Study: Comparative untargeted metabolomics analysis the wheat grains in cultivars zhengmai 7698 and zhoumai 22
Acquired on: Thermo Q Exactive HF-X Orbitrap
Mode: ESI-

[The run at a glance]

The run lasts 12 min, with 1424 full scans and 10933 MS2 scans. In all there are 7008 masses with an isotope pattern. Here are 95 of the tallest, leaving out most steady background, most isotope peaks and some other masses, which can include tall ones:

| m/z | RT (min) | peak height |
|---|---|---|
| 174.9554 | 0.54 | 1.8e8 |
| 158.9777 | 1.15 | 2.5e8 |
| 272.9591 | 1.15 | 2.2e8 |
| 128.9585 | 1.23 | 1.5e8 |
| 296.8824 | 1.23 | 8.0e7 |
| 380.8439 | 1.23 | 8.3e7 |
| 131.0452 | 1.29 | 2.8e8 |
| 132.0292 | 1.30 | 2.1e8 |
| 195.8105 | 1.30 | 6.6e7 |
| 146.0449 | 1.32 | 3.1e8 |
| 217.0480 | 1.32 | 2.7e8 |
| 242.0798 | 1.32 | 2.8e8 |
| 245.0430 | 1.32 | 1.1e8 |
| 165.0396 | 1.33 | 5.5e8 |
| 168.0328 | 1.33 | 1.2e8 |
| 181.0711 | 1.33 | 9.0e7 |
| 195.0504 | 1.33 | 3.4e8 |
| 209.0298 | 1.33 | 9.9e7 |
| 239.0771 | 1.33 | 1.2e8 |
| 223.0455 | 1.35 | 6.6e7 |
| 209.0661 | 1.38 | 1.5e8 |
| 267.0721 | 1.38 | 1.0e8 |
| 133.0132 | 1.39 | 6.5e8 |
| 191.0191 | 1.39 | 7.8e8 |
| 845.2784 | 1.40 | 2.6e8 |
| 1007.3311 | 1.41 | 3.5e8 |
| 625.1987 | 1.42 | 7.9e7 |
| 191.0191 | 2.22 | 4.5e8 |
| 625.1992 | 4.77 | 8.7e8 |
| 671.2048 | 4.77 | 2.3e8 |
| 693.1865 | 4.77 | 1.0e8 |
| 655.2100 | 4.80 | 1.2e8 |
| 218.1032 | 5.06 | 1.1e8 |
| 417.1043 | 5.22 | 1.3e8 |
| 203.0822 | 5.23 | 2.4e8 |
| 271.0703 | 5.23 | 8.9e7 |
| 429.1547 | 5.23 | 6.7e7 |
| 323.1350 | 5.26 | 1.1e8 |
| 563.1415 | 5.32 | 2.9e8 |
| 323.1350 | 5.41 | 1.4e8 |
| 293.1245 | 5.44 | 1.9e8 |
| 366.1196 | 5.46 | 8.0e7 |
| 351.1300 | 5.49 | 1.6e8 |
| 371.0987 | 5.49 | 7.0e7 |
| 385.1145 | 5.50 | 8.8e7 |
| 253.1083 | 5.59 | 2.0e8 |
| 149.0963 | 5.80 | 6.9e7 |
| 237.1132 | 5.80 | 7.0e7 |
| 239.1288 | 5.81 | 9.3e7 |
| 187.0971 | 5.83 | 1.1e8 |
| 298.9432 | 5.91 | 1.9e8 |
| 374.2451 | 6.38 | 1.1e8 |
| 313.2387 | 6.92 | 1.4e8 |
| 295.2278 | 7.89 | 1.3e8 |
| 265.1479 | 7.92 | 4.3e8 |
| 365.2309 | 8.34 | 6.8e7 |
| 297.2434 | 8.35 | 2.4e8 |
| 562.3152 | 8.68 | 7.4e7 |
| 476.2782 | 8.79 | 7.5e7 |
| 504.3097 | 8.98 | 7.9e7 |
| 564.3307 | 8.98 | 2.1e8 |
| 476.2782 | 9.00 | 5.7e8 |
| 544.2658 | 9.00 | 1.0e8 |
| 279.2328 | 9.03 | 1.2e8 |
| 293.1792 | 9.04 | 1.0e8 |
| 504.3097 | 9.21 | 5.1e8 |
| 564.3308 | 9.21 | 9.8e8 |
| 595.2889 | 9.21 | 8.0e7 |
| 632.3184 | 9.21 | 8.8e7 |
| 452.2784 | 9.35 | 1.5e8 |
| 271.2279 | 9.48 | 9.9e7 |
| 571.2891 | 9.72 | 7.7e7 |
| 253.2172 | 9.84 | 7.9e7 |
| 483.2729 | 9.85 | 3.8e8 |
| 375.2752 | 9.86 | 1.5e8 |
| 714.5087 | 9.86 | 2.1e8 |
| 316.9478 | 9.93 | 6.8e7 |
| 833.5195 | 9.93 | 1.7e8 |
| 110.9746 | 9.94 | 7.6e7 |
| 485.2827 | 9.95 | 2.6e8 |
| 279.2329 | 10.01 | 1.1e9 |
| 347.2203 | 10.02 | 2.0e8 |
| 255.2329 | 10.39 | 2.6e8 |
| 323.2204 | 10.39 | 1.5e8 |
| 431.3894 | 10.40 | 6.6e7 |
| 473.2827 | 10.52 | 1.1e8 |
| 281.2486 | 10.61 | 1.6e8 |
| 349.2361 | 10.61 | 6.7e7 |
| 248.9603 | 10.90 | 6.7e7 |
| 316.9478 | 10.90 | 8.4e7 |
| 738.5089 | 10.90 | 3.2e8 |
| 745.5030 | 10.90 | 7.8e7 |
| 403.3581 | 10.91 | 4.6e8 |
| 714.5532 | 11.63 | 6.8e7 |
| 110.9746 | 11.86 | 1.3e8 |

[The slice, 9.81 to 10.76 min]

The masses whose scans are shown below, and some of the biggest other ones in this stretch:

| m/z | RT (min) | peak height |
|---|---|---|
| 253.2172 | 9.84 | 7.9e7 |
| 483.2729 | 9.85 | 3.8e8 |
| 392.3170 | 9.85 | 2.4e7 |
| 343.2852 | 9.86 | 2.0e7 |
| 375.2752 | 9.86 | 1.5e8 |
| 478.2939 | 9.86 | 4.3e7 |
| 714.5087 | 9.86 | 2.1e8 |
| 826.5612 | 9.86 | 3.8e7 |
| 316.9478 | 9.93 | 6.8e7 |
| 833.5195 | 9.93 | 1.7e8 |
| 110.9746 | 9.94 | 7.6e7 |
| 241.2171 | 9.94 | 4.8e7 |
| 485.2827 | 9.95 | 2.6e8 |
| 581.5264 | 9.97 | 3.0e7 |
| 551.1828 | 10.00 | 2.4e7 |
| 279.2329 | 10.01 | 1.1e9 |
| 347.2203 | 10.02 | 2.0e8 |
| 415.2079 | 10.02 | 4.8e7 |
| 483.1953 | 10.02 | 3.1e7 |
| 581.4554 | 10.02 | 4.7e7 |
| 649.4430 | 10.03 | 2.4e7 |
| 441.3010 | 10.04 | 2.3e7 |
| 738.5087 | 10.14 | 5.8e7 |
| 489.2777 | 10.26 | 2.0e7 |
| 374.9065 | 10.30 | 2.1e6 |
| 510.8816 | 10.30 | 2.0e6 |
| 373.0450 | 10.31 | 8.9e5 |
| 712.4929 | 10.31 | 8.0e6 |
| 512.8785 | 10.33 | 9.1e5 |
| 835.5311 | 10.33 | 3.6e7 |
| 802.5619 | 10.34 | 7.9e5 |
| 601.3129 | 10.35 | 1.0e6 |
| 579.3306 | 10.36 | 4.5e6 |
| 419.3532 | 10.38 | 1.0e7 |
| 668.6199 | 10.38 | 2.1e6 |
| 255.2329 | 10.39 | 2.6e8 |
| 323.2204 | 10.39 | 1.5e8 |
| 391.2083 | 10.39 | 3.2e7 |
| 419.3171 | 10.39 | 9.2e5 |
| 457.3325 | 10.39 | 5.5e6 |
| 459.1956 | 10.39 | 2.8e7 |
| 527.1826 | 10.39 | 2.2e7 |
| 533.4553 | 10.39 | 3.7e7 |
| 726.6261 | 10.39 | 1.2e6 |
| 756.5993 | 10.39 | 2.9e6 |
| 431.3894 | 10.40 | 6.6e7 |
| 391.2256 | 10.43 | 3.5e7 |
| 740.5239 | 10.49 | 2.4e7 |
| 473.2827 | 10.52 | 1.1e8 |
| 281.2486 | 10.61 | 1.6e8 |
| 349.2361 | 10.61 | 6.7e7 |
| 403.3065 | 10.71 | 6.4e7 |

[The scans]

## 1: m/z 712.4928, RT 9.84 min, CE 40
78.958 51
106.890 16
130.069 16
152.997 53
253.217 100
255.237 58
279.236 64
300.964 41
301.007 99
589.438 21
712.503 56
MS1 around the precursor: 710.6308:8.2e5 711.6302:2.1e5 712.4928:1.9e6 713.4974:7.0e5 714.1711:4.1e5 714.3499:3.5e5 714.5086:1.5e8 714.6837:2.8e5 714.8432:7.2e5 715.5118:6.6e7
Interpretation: Composition C39H71NO8P-; not identified further.

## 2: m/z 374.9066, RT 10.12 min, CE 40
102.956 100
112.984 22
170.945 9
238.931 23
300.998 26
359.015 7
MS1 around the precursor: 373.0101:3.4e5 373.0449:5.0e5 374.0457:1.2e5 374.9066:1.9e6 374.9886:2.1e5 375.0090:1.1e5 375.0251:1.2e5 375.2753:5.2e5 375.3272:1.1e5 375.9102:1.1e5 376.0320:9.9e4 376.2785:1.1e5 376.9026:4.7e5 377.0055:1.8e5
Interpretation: Probably not a sample metabolite as such: salt cluster ion, C5H5O10ClNa5-. This scan alone may not settle the call. (p = 0.95)

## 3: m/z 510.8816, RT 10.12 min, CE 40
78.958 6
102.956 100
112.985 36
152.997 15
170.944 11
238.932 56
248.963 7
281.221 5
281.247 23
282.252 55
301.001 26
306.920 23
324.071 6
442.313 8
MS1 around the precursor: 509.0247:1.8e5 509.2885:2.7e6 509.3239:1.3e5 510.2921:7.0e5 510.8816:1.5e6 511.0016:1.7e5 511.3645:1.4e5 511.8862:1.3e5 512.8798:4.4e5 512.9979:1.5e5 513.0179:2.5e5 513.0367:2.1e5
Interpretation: Reads as inorganic or metal-containing ion. (p = 0.80)

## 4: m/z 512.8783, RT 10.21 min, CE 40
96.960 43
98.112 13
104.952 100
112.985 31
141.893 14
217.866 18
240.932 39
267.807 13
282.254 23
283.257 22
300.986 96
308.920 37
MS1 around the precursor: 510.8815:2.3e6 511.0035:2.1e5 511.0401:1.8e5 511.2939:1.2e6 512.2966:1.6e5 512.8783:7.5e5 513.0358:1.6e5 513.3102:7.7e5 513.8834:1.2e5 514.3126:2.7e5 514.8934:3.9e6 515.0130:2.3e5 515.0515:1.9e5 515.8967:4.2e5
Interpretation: Reads as inorganic or metal-containing ion. (p = 0.65) The spectrum may be mixed.

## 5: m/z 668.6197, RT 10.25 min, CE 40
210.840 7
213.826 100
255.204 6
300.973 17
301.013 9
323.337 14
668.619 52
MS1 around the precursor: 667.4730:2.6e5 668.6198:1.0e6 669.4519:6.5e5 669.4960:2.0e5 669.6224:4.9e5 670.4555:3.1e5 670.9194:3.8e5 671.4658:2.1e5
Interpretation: Best ion formula, uncertain: C41H82NO5-. This scan alone may not settle the call. Some main peaks are unassigned, so the spectrum may be mixed.

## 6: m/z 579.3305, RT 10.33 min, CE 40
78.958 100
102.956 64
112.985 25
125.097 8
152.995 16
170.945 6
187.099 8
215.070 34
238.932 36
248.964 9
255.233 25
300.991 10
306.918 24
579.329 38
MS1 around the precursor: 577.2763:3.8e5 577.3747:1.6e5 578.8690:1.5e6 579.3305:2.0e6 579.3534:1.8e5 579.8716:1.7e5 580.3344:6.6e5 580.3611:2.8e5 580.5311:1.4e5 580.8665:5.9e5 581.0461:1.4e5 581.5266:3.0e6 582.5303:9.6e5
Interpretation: A weak lead: PA 25:1;O2, C28H53O10P, [M-H]-.

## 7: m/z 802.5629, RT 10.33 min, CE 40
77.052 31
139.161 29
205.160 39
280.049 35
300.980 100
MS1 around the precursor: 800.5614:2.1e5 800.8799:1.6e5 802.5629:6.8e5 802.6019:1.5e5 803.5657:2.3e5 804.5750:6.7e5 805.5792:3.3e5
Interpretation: Best ion formula, uncertain: C43H81NO10P-. This scan alone may not settle the call.

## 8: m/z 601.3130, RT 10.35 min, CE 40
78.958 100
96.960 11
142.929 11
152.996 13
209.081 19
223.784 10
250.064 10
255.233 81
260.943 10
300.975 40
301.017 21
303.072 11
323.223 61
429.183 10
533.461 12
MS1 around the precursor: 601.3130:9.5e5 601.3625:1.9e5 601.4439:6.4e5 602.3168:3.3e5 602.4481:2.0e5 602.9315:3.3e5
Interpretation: Comes out with scan 6, and the two masses fit one molecule, C28H53O10P, as [M-H]- there and [M+Na-2H]- here. That would make the ion C28H51NaO10P-.

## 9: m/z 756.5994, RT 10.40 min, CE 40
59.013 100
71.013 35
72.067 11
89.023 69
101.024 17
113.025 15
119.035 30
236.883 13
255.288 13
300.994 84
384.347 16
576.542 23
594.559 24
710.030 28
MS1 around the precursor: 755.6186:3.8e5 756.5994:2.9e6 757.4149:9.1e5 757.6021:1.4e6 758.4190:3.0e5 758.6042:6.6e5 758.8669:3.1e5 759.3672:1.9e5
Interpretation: A weak lead: HexCer 37:1;O3, C43H83NO9, [M-H]-. This scan alone may not settle the call. (p = 0.69).
Peak formulas, by exact mass: 59.013 = C2H3O2- | 71.013 = C3H3O2- | 89.023 = C3H5O3- | 101.024 = C4H5O3- | 119.035 = C4H7O4- | 384.347 = C23H46NO3- | 594.559 = C41H72NO-

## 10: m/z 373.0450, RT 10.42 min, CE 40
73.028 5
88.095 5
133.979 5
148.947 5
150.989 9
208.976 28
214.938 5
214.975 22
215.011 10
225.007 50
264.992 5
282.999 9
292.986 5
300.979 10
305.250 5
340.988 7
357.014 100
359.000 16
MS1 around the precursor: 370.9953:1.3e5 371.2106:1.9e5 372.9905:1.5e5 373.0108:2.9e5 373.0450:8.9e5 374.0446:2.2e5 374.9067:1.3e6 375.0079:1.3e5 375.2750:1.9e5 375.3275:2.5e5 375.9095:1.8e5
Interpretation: Candidate ion formulas, none certain: C12H13N4O8S- 0.08.

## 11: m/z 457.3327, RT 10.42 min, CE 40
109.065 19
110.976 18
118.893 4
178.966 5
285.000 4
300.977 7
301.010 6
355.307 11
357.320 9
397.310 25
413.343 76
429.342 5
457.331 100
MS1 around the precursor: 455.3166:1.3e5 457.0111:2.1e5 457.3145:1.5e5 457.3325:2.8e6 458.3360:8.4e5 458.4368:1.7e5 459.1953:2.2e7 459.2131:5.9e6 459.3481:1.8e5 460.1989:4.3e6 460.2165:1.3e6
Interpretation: Composition C29H45O4-; not identified further.

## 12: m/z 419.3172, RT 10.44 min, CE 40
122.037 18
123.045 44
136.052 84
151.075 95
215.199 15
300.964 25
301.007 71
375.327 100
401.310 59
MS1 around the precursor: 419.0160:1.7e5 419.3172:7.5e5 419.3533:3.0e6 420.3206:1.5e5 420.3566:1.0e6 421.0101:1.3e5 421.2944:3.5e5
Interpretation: Best ion formula, uncertain: C26H43O4-. This scan alone may not settle the call. (p = 0.88) The spectrum may be mixed.
Peak formulas, by exact mass: 122.037 = C7H6O2-• | 123.045 = C7H7O2- | 136.052 = C8H8O2-• | 151.075 = C9H11O2- | 215.199 = C13H27O2-

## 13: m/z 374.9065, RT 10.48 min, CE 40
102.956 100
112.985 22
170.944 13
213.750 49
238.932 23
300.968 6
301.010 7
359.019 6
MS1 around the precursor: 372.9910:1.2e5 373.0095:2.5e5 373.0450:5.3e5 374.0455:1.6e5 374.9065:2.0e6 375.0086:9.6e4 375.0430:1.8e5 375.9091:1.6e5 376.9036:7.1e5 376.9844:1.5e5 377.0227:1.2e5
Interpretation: Probably not a sample metabolite as such: salt cluster ion, C5H5O10ClNa5-. This scan alone may not settle the call. (p = 0.95)

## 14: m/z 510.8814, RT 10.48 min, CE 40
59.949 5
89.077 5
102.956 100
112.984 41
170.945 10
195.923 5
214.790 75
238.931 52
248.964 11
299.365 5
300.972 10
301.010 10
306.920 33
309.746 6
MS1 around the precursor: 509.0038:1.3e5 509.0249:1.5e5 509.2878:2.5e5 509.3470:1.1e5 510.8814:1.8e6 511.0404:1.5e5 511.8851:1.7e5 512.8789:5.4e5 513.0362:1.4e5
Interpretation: Reads as inorganic or metal-containing ion. (p = 0.80)

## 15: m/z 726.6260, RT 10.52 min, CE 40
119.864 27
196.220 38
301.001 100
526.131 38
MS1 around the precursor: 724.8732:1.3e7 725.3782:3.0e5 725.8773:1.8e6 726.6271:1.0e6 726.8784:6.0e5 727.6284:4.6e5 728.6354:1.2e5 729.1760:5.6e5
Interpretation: Best ion formula, uncertain: C43H84NO7-. The spectrum may be mixed.

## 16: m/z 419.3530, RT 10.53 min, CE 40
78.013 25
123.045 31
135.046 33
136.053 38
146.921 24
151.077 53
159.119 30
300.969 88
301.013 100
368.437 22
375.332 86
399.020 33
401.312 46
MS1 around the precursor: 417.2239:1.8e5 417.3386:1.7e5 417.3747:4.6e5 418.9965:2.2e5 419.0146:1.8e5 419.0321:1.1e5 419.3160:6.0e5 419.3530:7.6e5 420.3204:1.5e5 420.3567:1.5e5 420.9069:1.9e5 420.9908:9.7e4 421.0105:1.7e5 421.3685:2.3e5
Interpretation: Composition C27H47O3-; not identified further. This scan alone may not settle the call. The spectrum may be mixed.

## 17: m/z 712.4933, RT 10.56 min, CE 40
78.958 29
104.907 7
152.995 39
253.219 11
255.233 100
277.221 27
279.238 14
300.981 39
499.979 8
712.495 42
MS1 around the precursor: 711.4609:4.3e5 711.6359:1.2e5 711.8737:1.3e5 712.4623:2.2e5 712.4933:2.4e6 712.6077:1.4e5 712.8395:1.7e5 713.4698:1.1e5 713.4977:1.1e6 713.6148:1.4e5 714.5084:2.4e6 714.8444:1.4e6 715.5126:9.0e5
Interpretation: Best ion formula, uncertain: C39H71NO8P-.

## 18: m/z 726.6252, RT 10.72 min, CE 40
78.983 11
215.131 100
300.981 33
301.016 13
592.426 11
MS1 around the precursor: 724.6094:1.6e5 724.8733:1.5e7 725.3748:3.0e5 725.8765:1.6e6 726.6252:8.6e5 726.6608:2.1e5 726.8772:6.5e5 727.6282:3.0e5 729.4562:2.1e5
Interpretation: Best ion formula, uncertain: C43H84NO7-. Another ion of the same compound would help confirm this. (p = 0.76) The spectrum may be mixed.
Peak formulas, by exact mass: 215.131 = C14H17NO-•

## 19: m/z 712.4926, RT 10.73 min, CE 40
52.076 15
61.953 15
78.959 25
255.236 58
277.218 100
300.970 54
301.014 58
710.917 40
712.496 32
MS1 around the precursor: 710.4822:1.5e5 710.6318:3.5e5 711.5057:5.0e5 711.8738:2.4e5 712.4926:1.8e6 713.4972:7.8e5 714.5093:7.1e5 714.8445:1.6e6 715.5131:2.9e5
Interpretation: Best ion formula, uncertain: C39H71NO8P-.

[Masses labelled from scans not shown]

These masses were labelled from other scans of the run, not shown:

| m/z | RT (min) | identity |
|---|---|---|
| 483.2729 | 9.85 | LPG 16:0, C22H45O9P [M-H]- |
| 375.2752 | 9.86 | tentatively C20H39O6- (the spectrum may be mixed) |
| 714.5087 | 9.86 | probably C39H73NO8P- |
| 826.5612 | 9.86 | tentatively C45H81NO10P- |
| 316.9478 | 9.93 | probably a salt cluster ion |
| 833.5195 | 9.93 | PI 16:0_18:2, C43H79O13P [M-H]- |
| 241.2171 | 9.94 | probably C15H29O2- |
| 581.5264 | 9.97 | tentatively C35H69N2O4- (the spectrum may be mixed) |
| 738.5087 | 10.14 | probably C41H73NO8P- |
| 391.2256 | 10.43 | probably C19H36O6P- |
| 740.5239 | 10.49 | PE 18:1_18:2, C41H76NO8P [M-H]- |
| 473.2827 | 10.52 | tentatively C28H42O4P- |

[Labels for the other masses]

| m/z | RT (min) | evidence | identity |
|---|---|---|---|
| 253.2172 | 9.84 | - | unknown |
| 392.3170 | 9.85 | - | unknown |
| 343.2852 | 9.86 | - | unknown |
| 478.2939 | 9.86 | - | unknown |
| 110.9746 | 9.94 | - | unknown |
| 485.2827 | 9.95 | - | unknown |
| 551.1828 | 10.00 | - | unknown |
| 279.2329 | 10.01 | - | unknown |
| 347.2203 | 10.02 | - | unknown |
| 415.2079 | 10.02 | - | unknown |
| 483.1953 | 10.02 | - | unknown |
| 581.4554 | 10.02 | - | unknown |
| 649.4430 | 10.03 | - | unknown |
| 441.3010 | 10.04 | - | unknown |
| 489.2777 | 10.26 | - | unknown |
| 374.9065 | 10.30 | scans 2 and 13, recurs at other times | probably a salt cluster ion (perhaps background, or a peak's tail) |
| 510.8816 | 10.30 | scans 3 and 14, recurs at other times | probably an inorganic or metal-containing ion (perhaps background, or a peak's tail) |
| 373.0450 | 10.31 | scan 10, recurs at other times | unknown (perhaps background, or a peak's tail) |
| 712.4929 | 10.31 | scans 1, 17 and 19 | probably C39H71NO8P- |
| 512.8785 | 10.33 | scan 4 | probably an inorganic or metal-containing ion |
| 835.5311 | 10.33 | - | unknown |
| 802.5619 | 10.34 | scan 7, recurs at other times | tentatively C43H81NO10P- (perhaps background, or a peak's tail) |
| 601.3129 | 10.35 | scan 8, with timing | probably [M+Na-2H]- of the molecule that gives 579.3306 (tentatively PA 25:1;O2) |
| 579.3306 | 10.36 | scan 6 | tentatively PA 25:1;O2, C28H53O10P [M-H]- |
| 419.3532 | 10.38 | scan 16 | probably C27H47O3- (the spectrum may be mixed) |
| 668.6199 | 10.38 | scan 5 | tentatively C41H82NO5- (the spectrum may be mixed) |
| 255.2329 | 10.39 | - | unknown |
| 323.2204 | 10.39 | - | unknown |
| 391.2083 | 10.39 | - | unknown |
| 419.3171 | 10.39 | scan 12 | tentatively C26H43O4- (the spectrum may be mixed) |
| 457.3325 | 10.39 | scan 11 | probably C29H45O4- |
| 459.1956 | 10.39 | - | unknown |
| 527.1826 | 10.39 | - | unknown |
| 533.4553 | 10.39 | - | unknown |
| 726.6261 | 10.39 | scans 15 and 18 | tentatively C43H84NO7- (the spectrum may be mixed) |
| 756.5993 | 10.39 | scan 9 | tentatively HexCer 37:1;O3, C43H83NO9 [M-H]- |
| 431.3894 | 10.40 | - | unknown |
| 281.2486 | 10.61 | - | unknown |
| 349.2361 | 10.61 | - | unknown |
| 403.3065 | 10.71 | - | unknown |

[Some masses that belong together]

- At 10.36 min, 2 masses probably come from one molecule, tentatively PA 25:1;O2 (C28H53O10P): 579.3306 [M-H]- and 601.3129 [M+Na-2H]-.